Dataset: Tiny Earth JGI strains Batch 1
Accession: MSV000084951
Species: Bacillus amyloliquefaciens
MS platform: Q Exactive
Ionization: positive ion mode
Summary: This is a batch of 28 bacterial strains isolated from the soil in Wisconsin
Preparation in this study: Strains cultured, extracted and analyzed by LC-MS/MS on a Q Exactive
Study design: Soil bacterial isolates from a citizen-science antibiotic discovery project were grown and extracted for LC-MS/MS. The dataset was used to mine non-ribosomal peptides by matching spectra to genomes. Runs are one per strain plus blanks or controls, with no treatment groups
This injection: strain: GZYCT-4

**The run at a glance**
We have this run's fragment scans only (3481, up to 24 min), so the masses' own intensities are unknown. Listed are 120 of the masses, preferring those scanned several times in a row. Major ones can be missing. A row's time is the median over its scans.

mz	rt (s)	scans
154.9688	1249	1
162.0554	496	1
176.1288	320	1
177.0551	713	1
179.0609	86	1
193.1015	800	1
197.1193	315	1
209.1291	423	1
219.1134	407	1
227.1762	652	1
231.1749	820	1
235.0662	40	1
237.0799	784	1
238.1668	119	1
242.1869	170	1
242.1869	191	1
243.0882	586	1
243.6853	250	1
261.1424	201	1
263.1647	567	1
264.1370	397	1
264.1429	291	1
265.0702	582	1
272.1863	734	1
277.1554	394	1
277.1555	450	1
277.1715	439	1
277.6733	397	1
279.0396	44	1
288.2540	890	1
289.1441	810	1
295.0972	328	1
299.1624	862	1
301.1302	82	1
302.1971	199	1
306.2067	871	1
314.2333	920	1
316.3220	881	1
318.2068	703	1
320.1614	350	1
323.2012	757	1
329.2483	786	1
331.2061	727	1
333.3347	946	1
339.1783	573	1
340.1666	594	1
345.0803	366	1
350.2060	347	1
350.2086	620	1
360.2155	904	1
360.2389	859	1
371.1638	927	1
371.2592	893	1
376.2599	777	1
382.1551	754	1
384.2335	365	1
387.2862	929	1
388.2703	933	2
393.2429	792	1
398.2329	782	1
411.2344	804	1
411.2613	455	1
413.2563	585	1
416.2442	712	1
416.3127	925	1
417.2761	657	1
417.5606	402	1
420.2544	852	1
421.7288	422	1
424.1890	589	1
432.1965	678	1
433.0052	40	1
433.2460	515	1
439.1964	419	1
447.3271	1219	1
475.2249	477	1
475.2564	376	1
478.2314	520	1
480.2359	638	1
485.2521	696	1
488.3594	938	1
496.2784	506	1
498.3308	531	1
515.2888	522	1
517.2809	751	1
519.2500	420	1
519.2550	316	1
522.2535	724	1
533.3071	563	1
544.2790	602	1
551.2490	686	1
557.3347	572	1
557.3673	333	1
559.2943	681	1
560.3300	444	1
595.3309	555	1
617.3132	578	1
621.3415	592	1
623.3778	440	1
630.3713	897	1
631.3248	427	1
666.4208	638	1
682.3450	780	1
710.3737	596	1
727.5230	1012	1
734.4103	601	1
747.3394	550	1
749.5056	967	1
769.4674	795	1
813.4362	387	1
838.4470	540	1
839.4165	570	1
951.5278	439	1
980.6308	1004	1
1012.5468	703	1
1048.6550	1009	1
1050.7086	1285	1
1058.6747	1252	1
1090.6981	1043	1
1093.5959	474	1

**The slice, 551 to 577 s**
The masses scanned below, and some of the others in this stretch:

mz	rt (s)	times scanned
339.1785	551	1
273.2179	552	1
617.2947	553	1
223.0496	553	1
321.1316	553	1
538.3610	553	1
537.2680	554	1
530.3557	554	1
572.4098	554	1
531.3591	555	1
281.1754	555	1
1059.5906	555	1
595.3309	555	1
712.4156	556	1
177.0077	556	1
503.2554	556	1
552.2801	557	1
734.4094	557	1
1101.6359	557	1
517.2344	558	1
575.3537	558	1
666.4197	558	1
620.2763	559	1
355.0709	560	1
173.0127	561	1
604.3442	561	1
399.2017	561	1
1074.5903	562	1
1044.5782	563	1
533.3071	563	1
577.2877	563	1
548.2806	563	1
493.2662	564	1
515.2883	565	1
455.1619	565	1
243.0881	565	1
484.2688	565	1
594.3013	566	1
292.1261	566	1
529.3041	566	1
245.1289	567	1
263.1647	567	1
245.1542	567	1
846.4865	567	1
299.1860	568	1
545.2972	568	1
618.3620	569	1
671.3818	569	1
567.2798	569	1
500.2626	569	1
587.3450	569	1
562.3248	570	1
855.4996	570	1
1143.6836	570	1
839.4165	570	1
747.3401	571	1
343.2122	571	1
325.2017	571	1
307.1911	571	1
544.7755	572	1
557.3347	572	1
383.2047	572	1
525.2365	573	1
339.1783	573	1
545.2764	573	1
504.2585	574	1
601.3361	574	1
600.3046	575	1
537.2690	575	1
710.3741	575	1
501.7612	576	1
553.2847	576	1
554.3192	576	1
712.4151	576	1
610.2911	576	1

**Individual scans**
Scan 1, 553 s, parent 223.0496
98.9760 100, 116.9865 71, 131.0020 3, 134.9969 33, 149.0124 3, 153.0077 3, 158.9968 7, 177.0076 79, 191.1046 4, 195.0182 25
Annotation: Likely calcium adduct ion: CaC6H15O6+. Estimated probability 0.97.

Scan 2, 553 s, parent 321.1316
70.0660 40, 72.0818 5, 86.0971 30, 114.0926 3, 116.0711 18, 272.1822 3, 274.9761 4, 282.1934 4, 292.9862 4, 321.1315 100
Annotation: Low-mass fragments fit 116.0711 C5H10NO2+, 86.0971 C5H12N+. Commonly read as 86.0971 (leucine or isoleucine immonium), though other structures fit.

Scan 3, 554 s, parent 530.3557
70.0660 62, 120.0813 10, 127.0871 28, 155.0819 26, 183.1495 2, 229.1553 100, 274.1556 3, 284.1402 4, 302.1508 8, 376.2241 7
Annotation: Low-mass fragments fit 155.0819 C7H11N2O2+, 127.0871 C6H11N2O+, 120.0813 C8H10N+.

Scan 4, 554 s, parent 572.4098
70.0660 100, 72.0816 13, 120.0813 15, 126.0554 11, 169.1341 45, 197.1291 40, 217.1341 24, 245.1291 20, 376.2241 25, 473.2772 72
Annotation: Low-mass fragments fit 169.1341 C9H17N2O+, 126.0554 C6H8NO2+, 120.0813 C8H10N+.

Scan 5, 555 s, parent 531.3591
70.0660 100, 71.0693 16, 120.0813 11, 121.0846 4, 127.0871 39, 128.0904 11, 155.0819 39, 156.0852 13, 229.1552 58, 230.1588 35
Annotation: Low-mass fragments fit 155.0819 C7H11N2O2+, 127.0871 C6H11N2O+, 120.0813 C8H10N+.

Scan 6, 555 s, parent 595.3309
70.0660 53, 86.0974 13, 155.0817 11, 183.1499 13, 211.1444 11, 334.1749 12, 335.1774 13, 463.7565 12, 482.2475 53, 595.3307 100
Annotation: C30H45N5NaO6+; most likely C30H45N5O6 as [M+Na]+. No structure assigned. The selected precursor is its M+1 isotope peak. Estimated probability 0.91.

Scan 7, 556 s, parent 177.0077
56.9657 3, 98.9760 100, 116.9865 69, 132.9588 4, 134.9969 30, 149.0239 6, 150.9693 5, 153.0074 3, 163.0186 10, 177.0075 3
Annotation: Likely calcium adduct ion: CaC4H9O5+. Estimated probability 0.91.

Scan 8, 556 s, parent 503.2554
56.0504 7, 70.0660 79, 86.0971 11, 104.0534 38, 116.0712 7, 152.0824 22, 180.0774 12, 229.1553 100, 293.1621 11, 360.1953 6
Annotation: Low-mass fragments fit 152.0824 C7H10N3O+, 116.0712 C5H10NO2+, 86.0971 C5H12N+.

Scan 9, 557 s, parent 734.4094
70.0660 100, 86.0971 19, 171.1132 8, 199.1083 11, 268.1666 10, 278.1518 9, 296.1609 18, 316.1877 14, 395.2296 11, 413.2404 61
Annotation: Best ion formula, uncertain: C35H56N7O10+. Estimated probability 0.59.
Fragment ions:
- 316.1877: C14H26N3O5+
- 296.1609: C14H22N3O4+
- 278.1518: C14H20N3O3+
- 268.1666: C13H22N3O3+
- 199.1083: C9H15N2O3+
- 171.1132: C8H15N2O2+
- 86.0971: C5H12N+
- 70.0660: C4H8N+

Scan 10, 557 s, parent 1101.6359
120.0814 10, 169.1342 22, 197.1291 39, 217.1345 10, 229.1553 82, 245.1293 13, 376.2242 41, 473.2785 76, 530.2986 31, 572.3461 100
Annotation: Low-mass fragments fit 169.1342 C9H17N2O+, 120.0814 C8H10N+.

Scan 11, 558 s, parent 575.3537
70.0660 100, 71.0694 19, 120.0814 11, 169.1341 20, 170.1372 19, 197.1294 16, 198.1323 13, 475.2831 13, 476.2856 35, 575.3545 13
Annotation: Low-mass fragments fit 169.1341 C9H17N2O+, 120.0814 C8H10N+.

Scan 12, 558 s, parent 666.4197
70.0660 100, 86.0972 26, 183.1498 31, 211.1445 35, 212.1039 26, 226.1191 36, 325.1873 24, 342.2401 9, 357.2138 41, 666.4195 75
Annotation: Best ion formula, uncertain: C32H56N7O8+. Estimated probability 0.51.
Fragment ions:
- 666.4195: C32H56N7O8+ precursor
- 357.2138: C16H29N4O5+
- 342.2401: C17H32N3O4+
- 325.1873: C14H29O8+
- 226.1191: C10H16N3O3+
- 212.1039: C9H14N3O3+
- 211.1445: C11H19N2O2+
- 183.1498: C10H19N2O+
- 86.0972: C5H12N+
- 70.0660: C4H8N+

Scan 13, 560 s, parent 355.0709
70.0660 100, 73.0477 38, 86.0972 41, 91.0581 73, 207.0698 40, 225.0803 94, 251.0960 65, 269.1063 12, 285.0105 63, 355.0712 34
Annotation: Reads as siloxane background ion. This scan alone may not settle the call. Estimated probability 0.93.

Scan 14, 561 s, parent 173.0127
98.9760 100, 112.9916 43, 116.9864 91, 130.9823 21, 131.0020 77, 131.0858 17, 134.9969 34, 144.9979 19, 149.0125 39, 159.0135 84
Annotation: Likely calcium adduct ion: CaC5H9O4+. Estimated probability 0.53.

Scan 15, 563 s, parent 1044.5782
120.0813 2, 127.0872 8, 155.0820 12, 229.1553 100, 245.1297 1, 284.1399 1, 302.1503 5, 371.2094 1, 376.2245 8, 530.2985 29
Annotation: Low-mass fragments fit 155.0820 C7H11N2O2+, 127.0872 C6H11N2O+.

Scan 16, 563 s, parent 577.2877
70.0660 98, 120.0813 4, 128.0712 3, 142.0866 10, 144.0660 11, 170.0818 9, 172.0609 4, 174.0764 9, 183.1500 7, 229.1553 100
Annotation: Low-mass fragments fit 170.0818 C8H12NO3+, 144.0660 C6H10NO3+, 142.0866 C7H12NO2+.

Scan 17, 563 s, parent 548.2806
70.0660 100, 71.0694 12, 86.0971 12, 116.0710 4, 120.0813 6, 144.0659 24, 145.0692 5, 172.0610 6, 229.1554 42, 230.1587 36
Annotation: Low-mass fragments fit 172.0610 C7H10NO4+, 144.0659 C6H10NO3+, 120.0813 C8H10N+, 86.0971 C5H12N+.

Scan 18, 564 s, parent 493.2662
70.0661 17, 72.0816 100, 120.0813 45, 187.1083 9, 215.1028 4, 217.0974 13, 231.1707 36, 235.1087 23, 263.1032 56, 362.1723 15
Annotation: C24H37N4O7+; most likely C24H36N4O7 as [M+H]+. No structure assigned. Estimated probability 0.98. Likely class: Polypeptides.
Fragment ions:
- 362.1723: C18H24N3O5+ (C6H13NO2 lost)
- 263.1032: C13H15N2O4+
- 235.1087: C12H15N2O3+
- 231.1707: C11H23N2O3+
- 217.0974: C12H13N2O2+
- 215.1028: C9H15N2O4+
- 187.1083: C8H15N2O3+
- 120.0813: C8H10N+
- 72.0816: C4H10N+
- 70.0661: C4H8N+

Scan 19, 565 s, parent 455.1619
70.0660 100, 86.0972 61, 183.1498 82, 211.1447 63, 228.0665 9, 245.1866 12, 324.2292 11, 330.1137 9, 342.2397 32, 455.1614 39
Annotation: Low-mass fragments fit 86.0972 C5H12N+. Commonly read as 86.0972 (leucine or isoleucine immonium), though other structures fit.

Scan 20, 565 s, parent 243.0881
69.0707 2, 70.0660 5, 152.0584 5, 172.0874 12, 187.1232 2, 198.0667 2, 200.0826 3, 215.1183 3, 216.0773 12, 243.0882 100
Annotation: Likely lumichrome, Cc1cc2nc3[nH]c(=O)[nH]c(=O)c3nc2cc1C (C12H10N4O2, [M+H]+). Estimated probability 0.84. Likely class: Pteridines and derivatives.
Structure candidates for C12H10N4O2 [M+H]+, most likely first:
- lumichrome, Cc1cc2nc3[nH]c(=O)[nH]c(=O)c3nc2cc1C (84%)
- other (16%)
Fragment ions:
- 243.0882: C12H11N4O2+ precursor
- 216.0773: C11H10N3O2+ (HCN lost)
- 200.0826: C11H10N3O+ (HNCO lost)
- 198.0667: C11H8N3O+ (CH3NO lost)
- 172.0874: C10H10N3+ (C2HNO2 lost)
- 152.0584: C7H8N2O2+•

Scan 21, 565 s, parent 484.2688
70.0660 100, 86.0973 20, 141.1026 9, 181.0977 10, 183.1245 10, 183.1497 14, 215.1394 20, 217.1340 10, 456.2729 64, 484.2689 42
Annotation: C24H34N7O4+; most likely C24H33N7O4 as [M+H]+. No structure assigned. Estimated probability 0.96. Likely class: Carboxylic acids and derivatives.
Fragment ions:
- 484.2689: C24H34N7O4+ precursor
- 456.2729: C23H34N7O3+ (CO lost)
- 217.1340: C13H17N2O+
- 215.1394: C10H19N2O3+
- 183.1497: C10H19N2O+
- 183.1245: C8H15N4O+
- 181.0977: C9H13N2O2+
- 141.1026: C7H13N2O+
- 86.0973: C5H12N+
- 70.0660: C4H8N+

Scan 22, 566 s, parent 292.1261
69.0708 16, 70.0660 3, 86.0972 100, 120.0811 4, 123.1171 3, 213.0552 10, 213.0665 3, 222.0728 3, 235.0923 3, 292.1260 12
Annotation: Low-mass fragments fit 86.0972 C5H12N+. Commonly read as 86.0972 (leucine or isoleucine immonium), though other structures fit.

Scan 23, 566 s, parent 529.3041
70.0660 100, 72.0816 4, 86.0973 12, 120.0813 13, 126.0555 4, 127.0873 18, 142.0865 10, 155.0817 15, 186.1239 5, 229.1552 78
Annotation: Low-mass fragments fit 155.0817 C7H11N2O2+, 142.0865 C7H12NO2+, 127.0873 C6H11N2O+, 120.0813 C8H10N+, 86.0973 C5H12N+.

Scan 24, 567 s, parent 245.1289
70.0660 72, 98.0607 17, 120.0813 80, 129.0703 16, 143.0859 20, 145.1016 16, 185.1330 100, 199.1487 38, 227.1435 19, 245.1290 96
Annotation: C14H17N2O2+; most likely C14H16N2O2 as [M+H]+. No structure assigned. Estimated probability 0.87.
Structure candidates for C14H16N2O2 [M+H]+, most likely first:
- cyclo(L-Phe-D-Pro), O=C1NC(Cc2ccccc2)C(=O)N2CCCC12 (12%)
- other (88%)
Fragment ions:
- 245.1290: C14H17N2O2+ precursor
- 145.1016: C11H13+ (C3H4N2O2 lost)
- 143.0859: C11H11+ (C3H6N2O2 lost)
- 129.0703: C10H9+ (C4H8N2O2 lost)
- 120.0813: C8H10N+ (C6H7NO2 lost)
- 98.0607: C5H8NO+ (C9H9NO lost)
- 70.0660: C4H8N+ (C10H9NO2 lost)

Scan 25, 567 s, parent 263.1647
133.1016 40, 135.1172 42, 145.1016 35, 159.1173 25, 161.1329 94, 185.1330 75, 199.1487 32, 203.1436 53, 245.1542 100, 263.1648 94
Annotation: The ion is best explained as C16H23O3+.
Fragment ions:
- 263.1648: C16H23O3+ precursor
- 245.1542: C16H21O2+ (H2O lost)
- 203.1436: C14H19O+ (C2H4O2 lost)
- 199.1487: C15H19+ (CH2O2 + H2O lost)
- 185.1330: C14H17+ (C2H6O3 lost)
- 161.1329: C12H17+ (C4H6O3 lost)
- 159.1173: C12H15+ (C4H8O3 lost)
- 145.1016: C11H13+ (C5H10O3 lost)
- 135.1172: C10H15+ (C6H8O3 lost)
- 133.1016: C10H13+ (C6H10O3 lost)

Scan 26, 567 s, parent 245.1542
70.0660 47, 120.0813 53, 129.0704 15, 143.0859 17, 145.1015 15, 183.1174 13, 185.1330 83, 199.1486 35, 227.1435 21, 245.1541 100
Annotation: Mass differences fit H2O to 227.1435, CH2O2 to 199.1486, C2H4O2 to 185.1330. Low-mass fragments fit 145.1015 C11H13+, 143.0859 C11H11+, 129.0704 C10H9+.

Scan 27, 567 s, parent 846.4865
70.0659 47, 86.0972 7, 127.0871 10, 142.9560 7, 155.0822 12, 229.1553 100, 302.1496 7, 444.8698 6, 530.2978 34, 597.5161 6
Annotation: Low-mass fragments fit 155.0822 C7H11N2O2+, 127.0871 C6H11N2O+, 86.0972 C5H12N+, 70.0659 C4H8N+. Commonly read as 70.0659 (proline immonium), though other structures fit.

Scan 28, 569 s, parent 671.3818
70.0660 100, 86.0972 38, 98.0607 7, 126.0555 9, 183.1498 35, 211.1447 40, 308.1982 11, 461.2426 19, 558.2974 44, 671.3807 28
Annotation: C31H55N6O8S+; most likely C31H54N6O8S as [M+H]+. No structure assigned. Estimated probability 0.80. Likely class: Polypeptides.
Fragment ions:
- 671.3807: C31H55N6O8S+ precursor
- 558.2974: C25H44N5O7S+ (C6H11NO lost)
- 308.1982: C16H26N3O3+
- 211.1447: C11H19N2O2+
- 183.1498: C10H19N2O+
- 126.0555: C6H8NO2+
- 98.0607: C5H8NO+
- 86.0972: C5H12N+
- 70.0660: C4H8N+

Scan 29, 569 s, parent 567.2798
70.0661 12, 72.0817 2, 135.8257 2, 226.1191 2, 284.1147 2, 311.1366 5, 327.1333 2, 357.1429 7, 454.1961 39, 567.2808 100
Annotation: Composition C28H40N4NaO7+; not identified further. This ion alone may not settle the call. Estimated probability 0.94.
Fragment ions:
- 567.2808: C28H40N4NaO7+ precursor
- 454.1961: C22H29N3NaO6+ (C6H11NO lost)
- 327.1333: C16H20N2NaO4+
- 311.1366: C13H19N4O5+
- 284.1147: C13H18NO6+
- 226.1191: C10H16N3O3+
- 72.0817: C4H10N+
- 70.0661: C4H8N+

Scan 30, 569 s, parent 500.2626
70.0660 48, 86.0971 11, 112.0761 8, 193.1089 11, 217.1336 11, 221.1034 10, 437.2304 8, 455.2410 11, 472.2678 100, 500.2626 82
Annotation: Mass differences fit CO to 472.2678, CH3NO to 455.2410. Low-mass fragments fit 112.0761 C6H10NO+, 86.0971 C5H12N+.

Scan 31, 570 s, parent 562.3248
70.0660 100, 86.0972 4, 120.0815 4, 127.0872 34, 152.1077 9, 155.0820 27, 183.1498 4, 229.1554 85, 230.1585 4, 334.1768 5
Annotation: C28H44N5O7+; most likely C28H43N5O7 as [M+H]+. No structure assigned. Estimated probability 0.91.
Fragment ions:
- 334.1768: C17H24N3O4+
- 229.1554: C11H21N2O3+
- 155.0820: C7H11N2O2+
- 152.1077: C9H14NO+
- 127.0872: C6H11N2O+
- 120.0815: C8H10N+
- 86.0972: C5H12N+
- 70.0660: C4H8N+

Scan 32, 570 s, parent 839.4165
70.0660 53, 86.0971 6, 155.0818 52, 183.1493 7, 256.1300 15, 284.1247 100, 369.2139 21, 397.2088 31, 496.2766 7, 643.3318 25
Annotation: Low-mass fragments fit 155.0818 C7H11N2O2+, 86.0971 C5H12N+.

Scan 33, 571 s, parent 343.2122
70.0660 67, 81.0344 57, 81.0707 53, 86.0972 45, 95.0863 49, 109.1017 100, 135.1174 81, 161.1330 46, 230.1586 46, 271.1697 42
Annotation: Low-mass fragments fit 161.1330 C12H17+, 135.1174 C10H15+, 109.1017 C8H13+, 95.0863 C7H11+, 86.0972 C5H12N+. Commonly read as 86.0972 (leucine or isoleucine immonium), though other structures fit.

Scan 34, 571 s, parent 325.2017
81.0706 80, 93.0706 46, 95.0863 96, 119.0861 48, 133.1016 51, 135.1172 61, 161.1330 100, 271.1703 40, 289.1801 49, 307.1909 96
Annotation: Mass differences fit H2O to 307.1909, 2 H2O to 289.1801, 3 H2O to 271.1703. Low-mass fragments fit 161.1330 C12H17+, 135.1172 C10H15+, 133.1016 C10H13+, 119.0861 C9H11+, 95.0863 C7H11+, 93.0706 C7H9+, 81.0706 C6H9+.

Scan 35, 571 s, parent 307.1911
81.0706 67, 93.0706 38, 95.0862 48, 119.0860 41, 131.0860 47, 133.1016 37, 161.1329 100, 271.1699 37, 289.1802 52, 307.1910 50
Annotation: Composition C18H27O4+; not identified further. Estimated probability 0.99.
Fragment ions:
- 307.1910: C18H27O4+ precursor
- 289.1802: C18H25O3+ (H2O lost)
- 271.1699: C18H23O2+ (2 H2O lost)
- 161.1329: C12H17+ (C6H10O4 lost)
- 133.1016: C10H13+ (C8H14O4 lost)
- 131.0860: C10H11+ (C8H16O4 lost)
- 119.0860: C9H11+ (C9H16O4 lost)
- 95.0862: C7H11+
- 93.0706: C7H9+
- 81.0706: C6H9+

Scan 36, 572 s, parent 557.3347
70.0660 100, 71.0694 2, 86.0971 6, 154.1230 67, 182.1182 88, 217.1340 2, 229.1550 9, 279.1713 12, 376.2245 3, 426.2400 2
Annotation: Composition C30H45N4O6+; not identified further. Estimated probability 0.98. Likely class: Polypeptides.
Fragment ions:
- 279.1713: C15H23N2O3+
- 229.1550: C11H21N2O3+
- 182.1182: C10H16NO2+
- 154.1230: C9H16NO+
- 86.0971: C5H12N+
- 70.0660: C4H8N+

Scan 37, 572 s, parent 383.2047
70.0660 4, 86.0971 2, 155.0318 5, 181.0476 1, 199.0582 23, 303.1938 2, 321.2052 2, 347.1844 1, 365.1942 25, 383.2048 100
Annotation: Mass differences fit H2O to 365.1942. Low-mass fragments fit 86.0971 C5H12N+.

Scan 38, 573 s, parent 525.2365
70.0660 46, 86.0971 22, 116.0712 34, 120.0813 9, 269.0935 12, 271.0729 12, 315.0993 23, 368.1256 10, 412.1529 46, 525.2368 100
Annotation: Low-mass fragments fit 120.0813 C8H10N+, 116.0712 C5H10NO2+, 86.0971 C5H12N+. Commonly read as 120.0813 (phenylalanine immonium), 86.0971 (leucine or isoleucine immonium), though other structures fit.

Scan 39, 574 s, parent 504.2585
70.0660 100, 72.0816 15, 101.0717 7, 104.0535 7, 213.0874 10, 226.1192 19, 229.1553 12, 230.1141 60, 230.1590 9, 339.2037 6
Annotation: Low-mass fragments fit 101.0717 C4H9N2O+.

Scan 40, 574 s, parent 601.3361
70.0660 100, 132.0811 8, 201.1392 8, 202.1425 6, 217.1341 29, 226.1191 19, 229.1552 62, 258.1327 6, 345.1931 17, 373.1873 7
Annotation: C30H45N6O7+; most likely C30H44N6O7 as [M+H]+. No structure assigned. Estimated probability 0.98. Likely class: Polypeptides.
Fragment ions:
- 373.1873: C19H25N4O4+
- 229.1552: C11H21N2O3+
- 226.1191: C10H16N3O3+
- 217.1341: C13H17N2O+
- 201.1392: C13H17N2+
- 132.0811: C9H10N+
- 70.0660: C4H8N+

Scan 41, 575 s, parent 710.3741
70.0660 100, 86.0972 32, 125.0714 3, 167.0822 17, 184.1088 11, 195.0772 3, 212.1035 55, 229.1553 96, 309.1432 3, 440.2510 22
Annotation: C32H52N7O11+; most likely C32H51N7O11 as [M+H]+. No structure assigned. Estimated probability 0.97. Likely class: Peptidomimetics.
Fragment ions:
- 229.1553: C11H21N2O3+
- 212.1035: C9H14N3O3+
- 184.1088: C8H14N3O2+
- 167.0822: C8H11N2O2+
- 86.0972: C5H12N+
- 70.0660: C4H8N+

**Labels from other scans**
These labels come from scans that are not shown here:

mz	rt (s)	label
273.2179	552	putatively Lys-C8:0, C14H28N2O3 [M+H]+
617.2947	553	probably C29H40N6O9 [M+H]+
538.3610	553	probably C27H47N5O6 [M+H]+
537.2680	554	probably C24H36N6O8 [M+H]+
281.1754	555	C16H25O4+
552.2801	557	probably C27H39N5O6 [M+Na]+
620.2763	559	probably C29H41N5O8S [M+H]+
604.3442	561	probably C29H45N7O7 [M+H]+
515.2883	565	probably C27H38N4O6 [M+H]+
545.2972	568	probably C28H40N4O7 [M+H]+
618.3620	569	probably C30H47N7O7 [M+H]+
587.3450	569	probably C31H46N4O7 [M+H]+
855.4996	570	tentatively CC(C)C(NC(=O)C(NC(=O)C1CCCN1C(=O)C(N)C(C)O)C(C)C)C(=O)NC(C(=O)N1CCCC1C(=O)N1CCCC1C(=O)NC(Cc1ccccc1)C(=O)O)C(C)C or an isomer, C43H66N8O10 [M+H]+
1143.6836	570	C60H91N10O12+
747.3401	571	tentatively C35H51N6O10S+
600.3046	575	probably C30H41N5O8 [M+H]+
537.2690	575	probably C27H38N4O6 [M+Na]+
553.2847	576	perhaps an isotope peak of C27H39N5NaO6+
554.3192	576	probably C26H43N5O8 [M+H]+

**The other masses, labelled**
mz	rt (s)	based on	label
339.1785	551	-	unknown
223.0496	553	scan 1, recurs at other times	probably a calcium adduct ion (perhaps background, or a peak's tail)
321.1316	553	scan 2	unknown
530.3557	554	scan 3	unknown
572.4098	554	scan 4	unknown
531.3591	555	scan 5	unknown
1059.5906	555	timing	probably [2M+H]+ of the molecule that gives 552.2801 (C27H39N5O6)
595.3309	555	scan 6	perhaps an isotope peak of C30H45N5NaO6+
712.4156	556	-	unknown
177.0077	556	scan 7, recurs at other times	probably a calcium adduct ion (perhaps background, or a peak's tail)
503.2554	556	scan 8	unknown
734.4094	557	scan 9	tentatively C35H56N7O10+
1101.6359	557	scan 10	unknown
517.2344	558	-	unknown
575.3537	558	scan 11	unknown
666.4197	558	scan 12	tentatively C32H56N7O8+
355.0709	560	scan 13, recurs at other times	probably a siloxane background ion (perhaps background, or a peak's tail)
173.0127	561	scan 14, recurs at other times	probably a calcium adduct ion (perhaps background, or a peak's tail)
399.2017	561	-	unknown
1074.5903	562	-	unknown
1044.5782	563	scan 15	unknown
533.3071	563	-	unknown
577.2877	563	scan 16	unknown
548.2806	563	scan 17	unknown
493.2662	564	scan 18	probably C24H36N4O7 [M+H]+
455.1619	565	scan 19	unknown
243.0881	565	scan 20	likely lumichrome, C12H10N4O2 [M+H]+
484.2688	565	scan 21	probably C24H33N7O4 [M+H]+
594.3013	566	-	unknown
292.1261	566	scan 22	unknown
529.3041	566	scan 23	unknown
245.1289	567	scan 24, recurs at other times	probably C14H16N2O2 [M+H]+ (perhaps background, or a peak's tail)
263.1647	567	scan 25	C16H23O3+
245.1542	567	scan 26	unknown
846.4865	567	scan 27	unknown
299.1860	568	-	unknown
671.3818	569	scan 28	probably C31H54N6O8S [M+H]+
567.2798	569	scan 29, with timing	probably [M+Na]+ of the molecule that gives 545.2972 (C28H40N4O7)
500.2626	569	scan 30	unknown
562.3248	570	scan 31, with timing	probably [M+NH4]+ of the molecule that gives 545.2972 (C28H40N4O7)
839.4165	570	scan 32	unknown
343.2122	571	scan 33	unknown
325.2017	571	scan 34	unknown
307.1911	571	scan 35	C18H27O4+
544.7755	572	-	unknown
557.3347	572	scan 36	C30H45N4O6+
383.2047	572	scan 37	unknown
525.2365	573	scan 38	unknown
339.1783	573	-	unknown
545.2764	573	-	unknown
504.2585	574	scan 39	unknown
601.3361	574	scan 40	probably C30H44N6O7 [M+H]+
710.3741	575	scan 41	probably C32H51N7O11 [M+H]+
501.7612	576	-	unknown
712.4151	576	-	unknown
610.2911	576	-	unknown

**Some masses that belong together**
- At 557 s, 2 masses probably come from one molecule, C27H39N5O6: 552.2801 [M+Na]+ and 1059.5906 [2M+H]+.
- At 568 s, 3 masses probably come from one molecule, C28H40N4O7: 545.2972 [M+H]+, 567.2798 [M+Na]+ and 562.3248 [M+NH4]+.